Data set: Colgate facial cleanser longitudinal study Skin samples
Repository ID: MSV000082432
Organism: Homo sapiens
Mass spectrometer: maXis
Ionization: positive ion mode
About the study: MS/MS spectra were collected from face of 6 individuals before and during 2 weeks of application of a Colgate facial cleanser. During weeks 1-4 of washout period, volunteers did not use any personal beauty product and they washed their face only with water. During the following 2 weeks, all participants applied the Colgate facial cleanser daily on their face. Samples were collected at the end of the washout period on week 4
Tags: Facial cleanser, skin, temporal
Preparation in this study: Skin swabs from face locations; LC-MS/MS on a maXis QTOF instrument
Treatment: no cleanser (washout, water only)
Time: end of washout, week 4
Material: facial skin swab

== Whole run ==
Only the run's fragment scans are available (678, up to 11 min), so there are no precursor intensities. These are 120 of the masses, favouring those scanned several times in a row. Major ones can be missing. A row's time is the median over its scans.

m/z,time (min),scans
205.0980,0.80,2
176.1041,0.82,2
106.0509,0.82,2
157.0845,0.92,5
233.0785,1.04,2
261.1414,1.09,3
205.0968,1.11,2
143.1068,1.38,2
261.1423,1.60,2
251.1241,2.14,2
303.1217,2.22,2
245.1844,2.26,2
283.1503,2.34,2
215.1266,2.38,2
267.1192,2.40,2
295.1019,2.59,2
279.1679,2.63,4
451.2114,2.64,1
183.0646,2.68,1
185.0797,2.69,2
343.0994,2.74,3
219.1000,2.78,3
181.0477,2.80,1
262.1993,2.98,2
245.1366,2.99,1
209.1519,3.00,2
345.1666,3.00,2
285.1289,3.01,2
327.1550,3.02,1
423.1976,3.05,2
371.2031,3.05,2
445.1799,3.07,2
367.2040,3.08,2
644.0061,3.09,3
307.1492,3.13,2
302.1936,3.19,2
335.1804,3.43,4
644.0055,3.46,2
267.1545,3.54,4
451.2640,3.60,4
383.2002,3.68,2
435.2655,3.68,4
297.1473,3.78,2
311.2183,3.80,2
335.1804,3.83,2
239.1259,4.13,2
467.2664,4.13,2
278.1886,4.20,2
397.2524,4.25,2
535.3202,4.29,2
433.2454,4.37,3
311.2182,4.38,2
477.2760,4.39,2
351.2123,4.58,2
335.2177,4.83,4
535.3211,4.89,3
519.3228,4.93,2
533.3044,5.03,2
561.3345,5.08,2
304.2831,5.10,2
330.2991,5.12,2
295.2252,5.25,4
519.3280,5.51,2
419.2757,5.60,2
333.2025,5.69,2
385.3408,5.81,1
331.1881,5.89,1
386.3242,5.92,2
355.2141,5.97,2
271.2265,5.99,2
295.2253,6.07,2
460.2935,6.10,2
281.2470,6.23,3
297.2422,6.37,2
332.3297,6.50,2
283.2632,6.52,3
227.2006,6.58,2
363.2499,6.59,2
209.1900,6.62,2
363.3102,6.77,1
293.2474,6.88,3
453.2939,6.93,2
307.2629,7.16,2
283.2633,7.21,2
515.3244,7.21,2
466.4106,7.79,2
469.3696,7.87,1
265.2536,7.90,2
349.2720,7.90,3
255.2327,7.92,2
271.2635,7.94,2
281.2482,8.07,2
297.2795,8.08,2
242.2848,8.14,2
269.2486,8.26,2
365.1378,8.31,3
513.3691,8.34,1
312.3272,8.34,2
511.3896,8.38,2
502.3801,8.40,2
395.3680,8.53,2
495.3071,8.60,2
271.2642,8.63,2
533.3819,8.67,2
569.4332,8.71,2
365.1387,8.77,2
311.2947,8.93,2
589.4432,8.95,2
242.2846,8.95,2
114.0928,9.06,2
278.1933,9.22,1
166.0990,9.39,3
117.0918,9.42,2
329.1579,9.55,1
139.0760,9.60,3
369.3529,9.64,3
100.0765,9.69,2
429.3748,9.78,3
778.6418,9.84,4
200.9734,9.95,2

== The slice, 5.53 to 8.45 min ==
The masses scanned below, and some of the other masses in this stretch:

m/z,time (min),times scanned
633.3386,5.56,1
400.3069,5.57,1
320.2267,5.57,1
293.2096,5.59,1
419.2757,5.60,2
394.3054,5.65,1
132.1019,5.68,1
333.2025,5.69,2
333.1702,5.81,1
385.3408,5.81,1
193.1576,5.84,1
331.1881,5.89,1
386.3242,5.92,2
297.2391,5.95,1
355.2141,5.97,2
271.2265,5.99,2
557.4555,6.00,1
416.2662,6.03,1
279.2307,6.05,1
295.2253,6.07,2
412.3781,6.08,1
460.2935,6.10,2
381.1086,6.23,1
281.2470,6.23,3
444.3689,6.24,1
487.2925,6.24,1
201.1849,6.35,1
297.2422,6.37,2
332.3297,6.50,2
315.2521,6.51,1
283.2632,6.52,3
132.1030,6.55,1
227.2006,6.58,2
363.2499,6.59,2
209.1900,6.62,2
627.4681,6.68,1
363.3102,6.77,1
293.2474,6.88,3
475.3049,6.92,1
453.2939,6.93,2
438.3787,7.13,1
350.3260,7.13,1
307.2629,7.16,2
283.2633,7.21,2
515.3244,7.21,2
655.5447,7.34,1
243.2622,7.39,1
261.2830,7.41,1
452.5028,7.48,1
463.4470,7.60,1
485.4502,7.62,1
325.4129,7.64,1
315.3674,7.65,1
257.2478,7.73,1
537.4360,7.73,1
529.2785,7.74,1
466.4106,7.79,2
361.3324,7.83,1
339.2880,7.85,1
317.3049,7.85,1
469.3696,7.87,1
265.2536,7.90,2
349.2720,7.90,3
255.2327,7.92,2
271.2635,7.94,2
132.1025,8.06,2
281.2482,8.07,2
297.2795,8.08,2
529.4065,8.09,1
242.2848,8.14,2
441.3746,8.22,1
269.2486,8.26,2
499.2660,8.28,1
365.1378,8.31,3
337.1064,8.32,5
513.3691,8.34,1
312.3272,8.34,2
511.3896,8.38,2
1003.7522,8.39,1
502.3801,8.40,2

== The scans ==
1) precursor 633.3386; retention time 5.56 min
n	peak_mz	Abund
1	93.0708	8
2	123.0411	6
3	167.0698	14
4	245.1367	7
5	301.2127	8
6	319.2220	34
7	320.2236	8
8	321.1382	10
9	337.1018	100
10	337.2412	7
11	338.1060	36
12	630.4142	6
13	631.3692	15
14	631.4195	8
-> By mass alone: 93.0708 C7H9+. Formula candidates: C33H49N2O10+, score 0.17. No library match.

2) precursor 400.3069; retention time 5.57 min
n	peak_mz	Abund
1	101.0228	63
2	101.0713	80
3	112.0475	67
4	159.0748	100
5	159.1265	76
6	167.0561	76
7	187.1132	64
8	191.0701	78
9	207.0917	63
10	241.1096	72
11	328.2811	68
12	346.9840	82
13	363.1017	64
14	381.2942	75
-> By mass alone: 101.0713 C4H9N2O+, 101.0228 C4H5O3+. No confident formula. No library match.

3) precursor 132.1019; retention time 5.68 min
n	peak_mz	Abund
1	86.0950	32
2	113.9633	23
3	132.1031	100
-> Ion C6H14NO2+, likely [M+H]+ of C6H13NO2; structure open. Confidence 0.99. Class: Carboxylic acids and derivatives.
Structure candidates for C6H13NO2 [M+H]+, most likely first: 0.25 Leucine, CC(C)CC(N)C(=O)O; 0.11 Isoleucine, CCC(C)C(N)C(=O)O; 0.64 not listed

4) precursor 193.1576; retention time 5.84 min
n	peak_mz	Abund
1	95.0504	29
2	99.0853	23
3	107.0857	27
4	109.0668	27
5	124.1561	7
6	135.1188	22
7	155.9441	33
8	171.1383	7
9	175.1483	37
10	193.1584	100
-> Ion C13H21O+, likely [M+H]+ of C13H20O; structure open.

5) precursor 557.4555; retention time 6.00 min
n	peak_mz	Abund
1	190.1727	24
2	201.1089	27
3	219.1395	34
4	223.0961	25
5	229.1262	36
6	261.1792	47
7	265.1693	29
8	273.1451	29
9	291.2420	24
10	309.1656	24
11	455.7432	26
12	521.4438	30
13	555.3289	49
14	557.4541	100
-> Best ion formula, uncertain: C36H61O4+. This scan alone may not settle the call. Some main peaks are unassigned, so the spectrum may be mixed.

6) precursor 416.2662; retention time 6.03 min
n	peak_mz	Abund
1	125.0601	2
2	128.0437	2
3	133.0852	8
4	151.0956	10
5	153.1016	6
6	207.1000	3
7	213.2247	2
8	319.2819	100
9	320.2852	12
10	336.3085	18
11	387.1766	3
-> Losses from the precursor: SO3 to 336.3085. [M+NH4]+ of C18H38O7S; a weak lead is 2-[2-(2-dodecoxyethoxy)ethoxy]ethyl hydrogen sulfate, CCCCCCCCCCCCOCCOCCOCCOS(=O)(=O)O or something close to it. Confidence 0.62.

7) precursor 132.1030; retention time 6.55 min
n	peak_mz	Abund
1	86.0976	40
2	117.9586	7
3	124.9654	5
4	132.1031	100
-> Losses from the precursor: CH2O2 to 86.0976. Ion C6H14NO2+, likely [M+H]+ of C6H13NO2; structure open. Confidence 0.80.
Structure candidates for C6H13NO2 [M+H]+, most likely first: 0.10 Isoleucine, CCC(C)C(N)C(=O)O; 0.05 Leucine, CC(C)CC(N)C(=O)O; 0.85 not listed

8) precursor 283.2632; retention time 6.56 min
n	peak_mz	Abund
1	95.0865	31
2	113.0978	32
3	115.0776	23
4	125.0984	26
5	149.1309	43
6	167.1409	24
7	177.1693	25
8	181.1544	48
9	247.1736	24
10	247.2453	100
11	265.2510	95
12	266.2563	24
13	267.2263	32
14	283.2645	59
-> The ion is C18H35O2+. Some main peaks are unassigned, so the spectrum may be mixed.

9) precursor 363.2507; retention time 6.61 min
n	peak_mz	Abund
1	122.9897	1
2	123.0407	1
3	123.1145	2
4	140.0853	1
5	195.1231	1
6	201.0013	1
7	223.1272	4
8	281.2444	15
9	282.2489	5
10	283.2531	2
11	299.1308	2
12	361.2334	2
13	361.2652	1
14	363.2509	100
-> Best ion formula, uncertain: C20H36NaO4+. This scan alone may not settle the call. Confidence 0.80.

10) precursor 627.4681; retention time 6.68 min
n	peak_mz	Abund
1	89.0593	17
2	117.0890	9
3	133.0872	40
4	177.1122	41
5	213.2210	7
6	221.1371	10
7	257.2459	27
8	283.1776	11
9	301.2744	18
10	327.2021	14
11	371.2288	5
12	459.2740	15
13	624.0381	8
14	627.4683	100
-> Ion C32H67O11+, likely [M+H]+ of C32H66O11; structure open. Confidence 0.95. Class: Organooxygen compounds.
Structure candidates for C32H66O11 [M+H]+, most likely first: 0.46 CCCCCCCCCCCCOCCOCCOCCOCCOCCOCCOCCOCCOCCOCCO; 0.54 not listed

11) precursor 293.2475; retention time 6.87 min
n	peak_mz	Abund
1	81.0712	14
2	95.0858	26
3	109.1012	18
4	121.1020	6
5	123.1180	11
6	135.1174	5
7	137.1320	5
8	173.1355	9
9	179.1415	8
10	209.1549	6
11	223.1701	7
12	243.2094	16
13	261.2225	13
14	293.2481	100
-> Losses from the precursor: CH4O to 261.2225. Tentatively the lipid FA 18:3 methyl ester (C19H32O2, [M+H]+). Confidence 0.51.

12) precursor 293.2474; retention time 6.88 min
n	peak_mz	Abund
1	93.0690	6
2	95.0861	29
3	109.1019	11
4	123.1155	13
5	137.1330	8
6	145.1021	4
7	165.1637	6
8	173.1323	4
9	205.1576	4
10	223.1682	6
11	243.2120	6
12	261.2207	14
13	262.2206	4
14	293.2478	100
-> Losses from the precursor: CH4O to 261.2207. Tentatively the lipid FA 18:3 methyl ester (C19H32O2, [M+H]+). Confidence 0.54.

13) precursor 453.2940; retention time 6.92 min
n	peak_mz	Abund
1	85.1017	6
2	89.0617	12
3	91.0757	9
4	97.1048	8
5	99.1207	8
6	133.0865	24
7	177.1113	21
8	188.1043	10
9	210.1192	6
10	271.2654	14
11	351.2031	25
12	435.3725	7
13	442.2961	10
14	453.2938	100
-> By mass alone: 91.0757 C4H11O2+, 85.1017 C6H13+. No confident formula. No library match.

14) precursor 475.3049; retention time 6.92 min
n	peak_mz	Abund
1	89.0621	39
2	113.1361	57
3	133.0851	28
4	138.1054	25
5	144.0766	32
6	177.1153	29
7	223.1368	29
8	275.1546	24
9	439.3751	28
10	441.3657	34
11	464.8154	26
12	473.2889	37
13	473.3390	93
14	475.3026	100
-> No confident formula. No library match.

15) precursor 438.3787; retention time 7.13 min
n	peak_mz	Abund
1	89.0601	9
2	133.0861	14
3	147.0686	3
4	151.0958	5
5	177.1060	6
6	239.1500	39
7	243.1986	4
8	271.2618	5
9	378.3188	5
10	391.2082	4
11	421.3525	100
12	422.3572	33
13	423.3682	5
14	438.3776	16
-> Ion C23H52NO6+, likely [M+NH4]+ of C23H48O6; structure open. Confidence 0.92. Class: Organooxygen compounds.
Structure candidates for C23H48O6 [M+NH4]+, most likely first: 0.37 2-[2-[2-[2-(2-tridecoxyethoxy)ethoxy]ethoxy]ethoxy]ethanol, CCCCCCCCCCCCCOCCOCCOCCOCCOCCO; 0.03 CCCCCCCCCCC(C)COCCOCCOCCOCCOCCO (in silico); 0.60 not listed

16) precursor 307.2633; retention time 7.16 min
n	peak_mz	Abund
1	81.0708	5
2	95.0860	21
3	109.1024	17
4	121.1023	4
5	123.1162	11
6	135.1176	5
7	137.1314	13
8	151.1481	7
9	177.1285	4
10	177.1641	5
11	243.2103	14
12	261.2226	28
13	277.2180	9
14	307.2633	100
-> Losses from the precursor: C2H6O to 261.2226. Tentatively the lipid FA 18:3 ethyl ester (C20H34O2, [M+H]+). Confidence 0.59.

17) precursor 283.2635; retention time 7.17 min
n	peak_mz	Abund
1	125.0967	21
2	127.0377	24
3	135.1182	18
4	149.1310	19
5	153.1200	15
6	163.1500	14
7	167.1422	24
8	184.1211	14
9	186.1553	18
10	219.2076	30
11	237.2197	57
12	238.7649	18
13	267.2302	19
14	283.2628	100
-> Likely the lipid FA 16:1 ethyl ester (C18H34O2, [M+H]+).

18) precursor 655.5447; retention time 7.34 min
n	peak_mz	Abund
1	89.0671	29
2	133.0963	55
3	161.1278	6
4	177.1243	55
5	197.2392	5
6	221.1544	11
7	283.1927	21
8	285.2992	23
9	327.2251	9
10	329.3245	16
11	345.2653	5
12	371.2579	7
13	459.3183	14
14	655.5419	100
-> By mass alone: 133.0963 C5H13N2O2+. No confident formula. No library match.

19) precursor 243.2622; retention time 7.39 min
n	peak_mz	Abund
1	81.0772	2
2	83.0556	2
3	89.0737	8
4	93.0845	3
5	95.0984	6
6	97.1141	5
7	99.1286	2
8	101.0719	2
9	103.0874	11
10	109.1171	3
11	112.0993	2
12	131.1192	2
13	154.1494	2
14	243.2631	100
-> No confident formula. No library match.

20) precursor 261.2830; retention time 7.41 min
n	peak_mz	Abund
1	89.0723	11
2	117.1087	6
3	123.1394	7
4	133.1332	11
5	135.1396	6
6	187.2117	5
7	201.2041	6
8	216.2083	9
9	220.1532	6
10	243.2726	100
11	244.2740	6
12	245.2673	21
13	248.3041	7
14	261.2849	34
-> Losses from the precursor: H2O to 243.2726. No confident formula. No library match.

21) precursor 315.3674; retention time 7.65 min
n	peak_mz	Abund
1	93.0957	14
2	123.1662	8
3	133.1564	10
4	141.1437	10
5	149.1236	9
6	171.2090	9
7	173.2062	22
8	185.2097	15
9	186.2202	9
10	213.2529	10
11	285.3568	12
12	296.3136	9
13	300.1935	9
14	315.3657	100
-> Losses from the precursor: CH2O to 285.3568. No confident formula. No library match.

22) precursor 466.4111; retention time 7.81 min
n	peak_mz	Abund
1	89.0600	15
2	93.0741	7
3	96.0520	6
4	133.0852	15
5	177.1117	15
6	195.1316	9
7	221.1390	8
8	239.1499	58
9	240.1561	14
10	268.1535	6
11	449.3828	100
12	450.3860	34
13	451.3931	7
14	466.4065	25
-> Losses from the precursor: NH3 to 449.3828. [M+NH4]+ of C25H52O6; a weak lead is CCCCCCCCCCCCCCCOCCOCCOCCOCCOCCO or something close to it. Confidence 0.54. Class: Organooxygen compounds.

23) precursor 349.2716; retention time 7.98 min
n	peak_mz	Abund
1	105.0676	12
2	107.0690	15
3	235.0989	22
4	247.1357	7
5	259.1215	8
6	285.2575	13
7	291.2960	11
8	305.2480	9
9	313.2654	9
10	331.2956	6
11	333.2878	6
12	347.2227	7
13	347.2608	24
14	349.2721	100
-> Losses from the precursor: CH2O2 + H2O to 285.2575. Best ion formula, uncertain: C22H37O3+. This scan alone may not settle the call.

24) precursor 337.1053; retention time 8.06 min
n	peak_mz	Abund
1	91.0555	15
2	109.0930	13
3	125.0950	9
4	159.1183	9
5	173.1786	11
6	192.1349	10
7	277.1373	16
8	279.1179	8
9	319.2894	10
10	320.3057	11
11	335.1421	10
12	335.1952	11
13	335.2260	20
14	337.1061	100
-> Best ion formula, uncertain: C18H18NaO5+. This scan alone may not settle the call.

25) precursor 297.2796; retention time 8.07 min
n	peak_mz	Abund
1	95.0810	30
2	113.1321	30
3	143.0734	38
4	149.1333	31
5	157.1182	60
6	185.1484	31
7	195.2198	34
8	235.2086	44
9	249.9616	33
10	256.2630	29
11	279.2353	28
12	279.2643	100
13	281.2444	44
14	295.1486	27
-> Best ion formula, uncertain: C19H37O2+. Some main peaks are unassigned, so the spectrum may be mixed.

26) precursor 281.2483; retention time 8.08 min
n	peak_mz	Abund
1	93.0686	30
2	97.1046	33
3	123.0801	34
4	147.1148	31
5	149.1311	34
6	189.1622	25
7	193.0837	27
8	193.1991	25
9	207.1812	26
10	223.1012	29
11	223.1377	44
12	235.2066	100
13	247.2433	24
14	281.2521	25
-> Losses from the precursor: C2H6O to 235.2066. The ion is C18H33O2+. This scan alone may not settle the call. Some main peaks are unassigned, so the spectrum may be mixed.

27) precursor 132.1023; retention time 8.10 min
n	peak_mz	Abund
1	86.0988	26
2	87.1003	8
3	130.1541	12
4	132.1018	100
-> The ion is C6H14NO2+.

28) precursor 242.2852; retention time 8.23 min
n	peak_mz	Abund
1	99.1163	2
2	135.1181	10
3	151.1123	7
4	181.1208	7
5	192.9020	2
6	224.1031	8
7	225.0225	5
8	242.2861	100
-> By mass alone: 99.1163 C7H15+. No confident formula. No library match.

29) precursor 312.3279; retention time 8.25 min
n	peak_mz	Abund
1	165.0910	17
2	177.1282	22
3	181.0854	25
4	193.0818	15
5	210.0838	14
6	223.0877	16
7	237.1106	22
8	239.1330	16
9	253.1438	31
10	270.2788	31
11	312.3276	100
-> Best ion formula, uncertain: C20H42NO+. This scan alone may not settle the call.

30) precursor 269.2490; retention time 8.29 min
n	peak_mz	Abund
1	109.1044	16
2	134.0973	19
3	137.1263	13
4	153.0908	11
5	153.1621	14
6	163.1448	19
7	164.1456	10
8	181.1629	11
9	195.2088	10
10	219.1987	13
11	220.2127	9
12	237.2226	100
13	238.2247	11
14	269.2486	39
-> Losses from the precursor: CH4O to 237.2226. Best ion formula, uncertain: C17H33O2+. This scan alone may not settle the call.

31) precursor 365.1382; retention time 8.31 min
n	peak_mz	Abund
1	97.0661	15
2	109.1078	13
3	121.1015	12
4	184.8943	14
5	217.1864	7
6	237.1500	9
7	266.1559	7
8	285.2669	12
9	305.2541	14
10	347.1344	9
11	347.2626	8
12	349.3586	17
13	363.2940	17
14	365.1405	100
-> By mass alone: 121.1015 C9H13+. No confident formula. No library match.

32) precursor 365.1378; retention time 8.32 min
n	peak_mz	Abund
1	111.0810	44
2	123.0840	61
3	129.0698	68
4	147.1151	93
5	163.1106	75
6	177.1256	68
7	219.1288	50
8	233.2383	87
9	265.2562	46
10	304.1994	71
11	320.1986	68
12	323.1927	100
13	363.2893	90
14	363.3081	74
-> Best ion formula, uncertain: C20H22NaO5+. This scan alone may not settle the call.

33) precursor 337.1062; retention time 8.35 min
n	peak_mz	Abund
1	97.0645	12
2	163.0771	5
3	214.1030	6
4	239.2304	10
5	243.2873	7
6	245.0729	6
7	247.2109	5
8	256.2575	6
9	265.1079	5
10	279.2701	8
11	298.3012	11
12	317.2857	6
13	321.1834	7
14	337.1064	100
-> Best ion formula, uncertain: C18H18NaO5+. This scan alone may not settle the call.

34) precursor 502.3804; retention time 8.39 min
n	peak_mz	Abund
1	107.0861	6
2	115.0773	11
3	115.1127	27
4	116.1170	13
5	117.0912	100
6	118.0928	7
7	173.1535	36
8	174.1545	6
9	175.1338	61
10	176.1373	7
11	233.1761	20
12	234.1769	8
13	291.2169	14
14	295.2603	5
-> By mass alone: 115.1127 C7H15O+, 107.0861 C8H11+. No confident formula. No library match.

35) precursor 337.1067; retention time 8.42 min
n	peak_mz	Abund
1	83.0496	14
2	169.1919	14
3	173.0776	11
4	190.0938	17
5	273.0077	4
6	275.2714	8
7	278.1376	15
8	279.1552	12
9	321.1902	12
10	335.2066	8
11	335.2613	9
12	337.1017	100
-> Best ion formula, uncertain: C18H18NaO5+. This scan alone may not settle the call.

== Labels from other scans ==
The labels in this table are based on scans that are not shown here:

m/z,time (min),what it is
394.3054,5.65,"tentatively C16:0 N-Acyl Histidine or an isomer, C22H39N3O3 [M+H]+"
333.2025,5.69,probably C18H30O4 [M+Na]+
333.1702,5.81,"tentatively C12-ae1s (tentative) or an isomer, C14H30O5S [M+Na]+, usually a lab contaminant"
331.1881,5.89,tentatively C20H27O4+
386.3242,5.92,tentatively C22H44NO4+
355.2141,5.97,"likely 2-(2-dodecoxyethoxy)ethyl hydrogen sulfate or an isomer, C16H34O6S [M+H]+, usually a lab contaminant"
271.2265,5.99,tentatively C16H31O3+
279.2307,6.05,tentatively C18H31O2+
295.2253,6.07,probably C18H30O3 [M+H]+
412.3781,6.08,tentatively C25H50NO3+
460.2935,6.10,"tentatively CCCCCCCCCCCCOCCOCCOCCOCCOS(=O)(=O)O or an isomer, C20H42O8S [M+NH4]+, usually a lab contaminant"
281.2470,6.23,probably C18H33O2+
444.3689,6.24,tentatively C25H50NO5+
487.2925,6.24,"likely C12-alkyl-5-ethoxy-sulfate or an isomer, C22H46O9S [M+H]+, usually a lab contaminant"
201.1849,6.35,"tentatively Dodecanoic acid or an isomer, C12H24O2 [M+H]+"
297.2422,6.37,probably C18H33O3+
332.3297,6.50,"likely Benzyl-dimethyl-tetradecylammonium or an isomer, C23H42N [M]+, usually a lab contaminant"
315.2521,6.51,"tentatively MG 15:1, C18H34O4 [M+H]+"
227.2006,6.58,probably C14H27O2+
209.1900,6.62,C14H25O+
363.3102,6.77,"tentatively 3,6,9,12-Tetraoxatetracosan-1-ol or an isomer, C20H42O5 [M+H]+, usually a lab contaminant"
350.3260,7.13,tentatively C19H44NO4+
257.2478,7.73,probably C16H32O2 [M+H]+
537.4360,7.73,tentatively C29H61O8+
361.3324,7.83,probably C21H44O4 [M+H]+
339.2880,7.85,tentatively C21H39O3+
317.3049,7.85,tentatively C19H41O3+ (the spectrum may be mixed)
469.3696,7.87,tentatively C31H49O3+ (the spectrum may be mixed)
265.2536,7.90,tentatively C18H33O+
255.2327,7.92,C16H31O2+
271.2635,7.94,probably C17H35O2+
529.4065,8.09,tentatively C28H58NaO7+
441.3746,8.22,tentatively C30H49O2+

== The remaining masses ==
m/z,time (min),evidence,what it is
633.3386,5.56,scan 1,not assigned
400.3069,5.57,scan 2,not assigned
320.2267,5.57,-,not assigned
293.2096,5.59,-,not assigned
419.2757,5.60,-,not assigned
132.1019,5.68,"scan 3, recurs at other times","probably C6H13NO2 [M+H]+ (perhaps background, or a peak's tail)"
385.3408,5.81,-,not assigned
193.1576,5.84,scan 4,probably C13H20O [M+H]+
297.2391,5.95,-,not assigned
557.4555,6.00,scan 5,tentatively C36H61O4+ (the spectrum may be mixed)
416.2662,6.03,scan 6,"tentatively 2-[2-(2-dodecoxyethoxy)ethoxy]ethyl hydrogen sulfate or an isomer, C18H38O7S [M+NH4]+, usually a lab contaminant"
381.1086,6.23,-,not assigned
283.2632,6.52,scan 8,probably C18H35O2+ (the spectrum may be mixed)
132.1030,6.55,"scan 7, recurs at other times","probably C6H13NO2 [M+H]+ (perhaps background, or a peak's tail)"
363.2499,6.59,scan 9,tentatively C20H36NaO4+
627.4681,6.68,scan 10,probably C32H66O11 [M+H]+
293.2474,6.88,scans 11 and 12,"tentatively FA 18:3 methyl ester, C19H32O2 [M+H]+"
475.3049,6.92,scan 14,not assigned
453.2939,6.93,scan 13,not assigned
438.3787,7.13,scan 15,probably C23H48O6 [M+NH4]+
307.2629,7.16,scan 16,"tentatively FA 18:3 ethyl ester, C20H34O2 [M+H]+"
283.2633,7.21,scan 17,"likely FA 16:1 ethyl ester, C18H34O2 [M+H]+"
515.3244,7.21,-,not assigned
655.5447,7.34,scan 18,not assigned
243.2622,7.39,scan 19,not assigned
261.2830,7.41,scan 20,not assigned
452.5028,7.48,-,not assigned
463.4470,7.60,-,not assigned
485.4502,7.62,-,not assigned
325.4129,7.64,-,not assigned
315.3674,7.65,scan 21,not assigned
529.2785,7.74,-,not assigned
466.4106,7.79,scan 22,"tentatively CCCCCCCCCCCCCCCOCCOCCOCCOCCOCCO or an isomer, C25H52O6 [M+NH4]+, usually a lab contaminant"
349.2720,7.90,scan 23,tentatively C22H37O3+
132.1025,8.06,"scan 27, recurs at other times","probably C6H14NO2+ (perhaps background, or a peak's tail)"
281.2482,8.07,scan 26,probably C18H33O2+ (the spectrum may be mixed)
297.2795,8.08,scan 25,tentatively C19H37O2+ (the spectrum may be mixed)
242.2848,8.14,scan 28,not assigned
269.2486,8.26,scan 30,tentatively C17H33O2+
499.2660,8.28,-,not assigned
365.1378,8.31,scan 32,tentatively C20H22NaO5+
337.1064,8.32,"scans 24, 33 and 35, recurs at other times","tentatively C18H18NaO5+ (perhaps background, or a peak's tail)"
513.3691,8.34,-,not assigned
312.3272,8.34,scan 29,tentatively C20H42NO+
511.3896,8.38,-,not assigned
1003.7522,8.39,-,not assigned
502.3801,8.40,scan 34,not assigned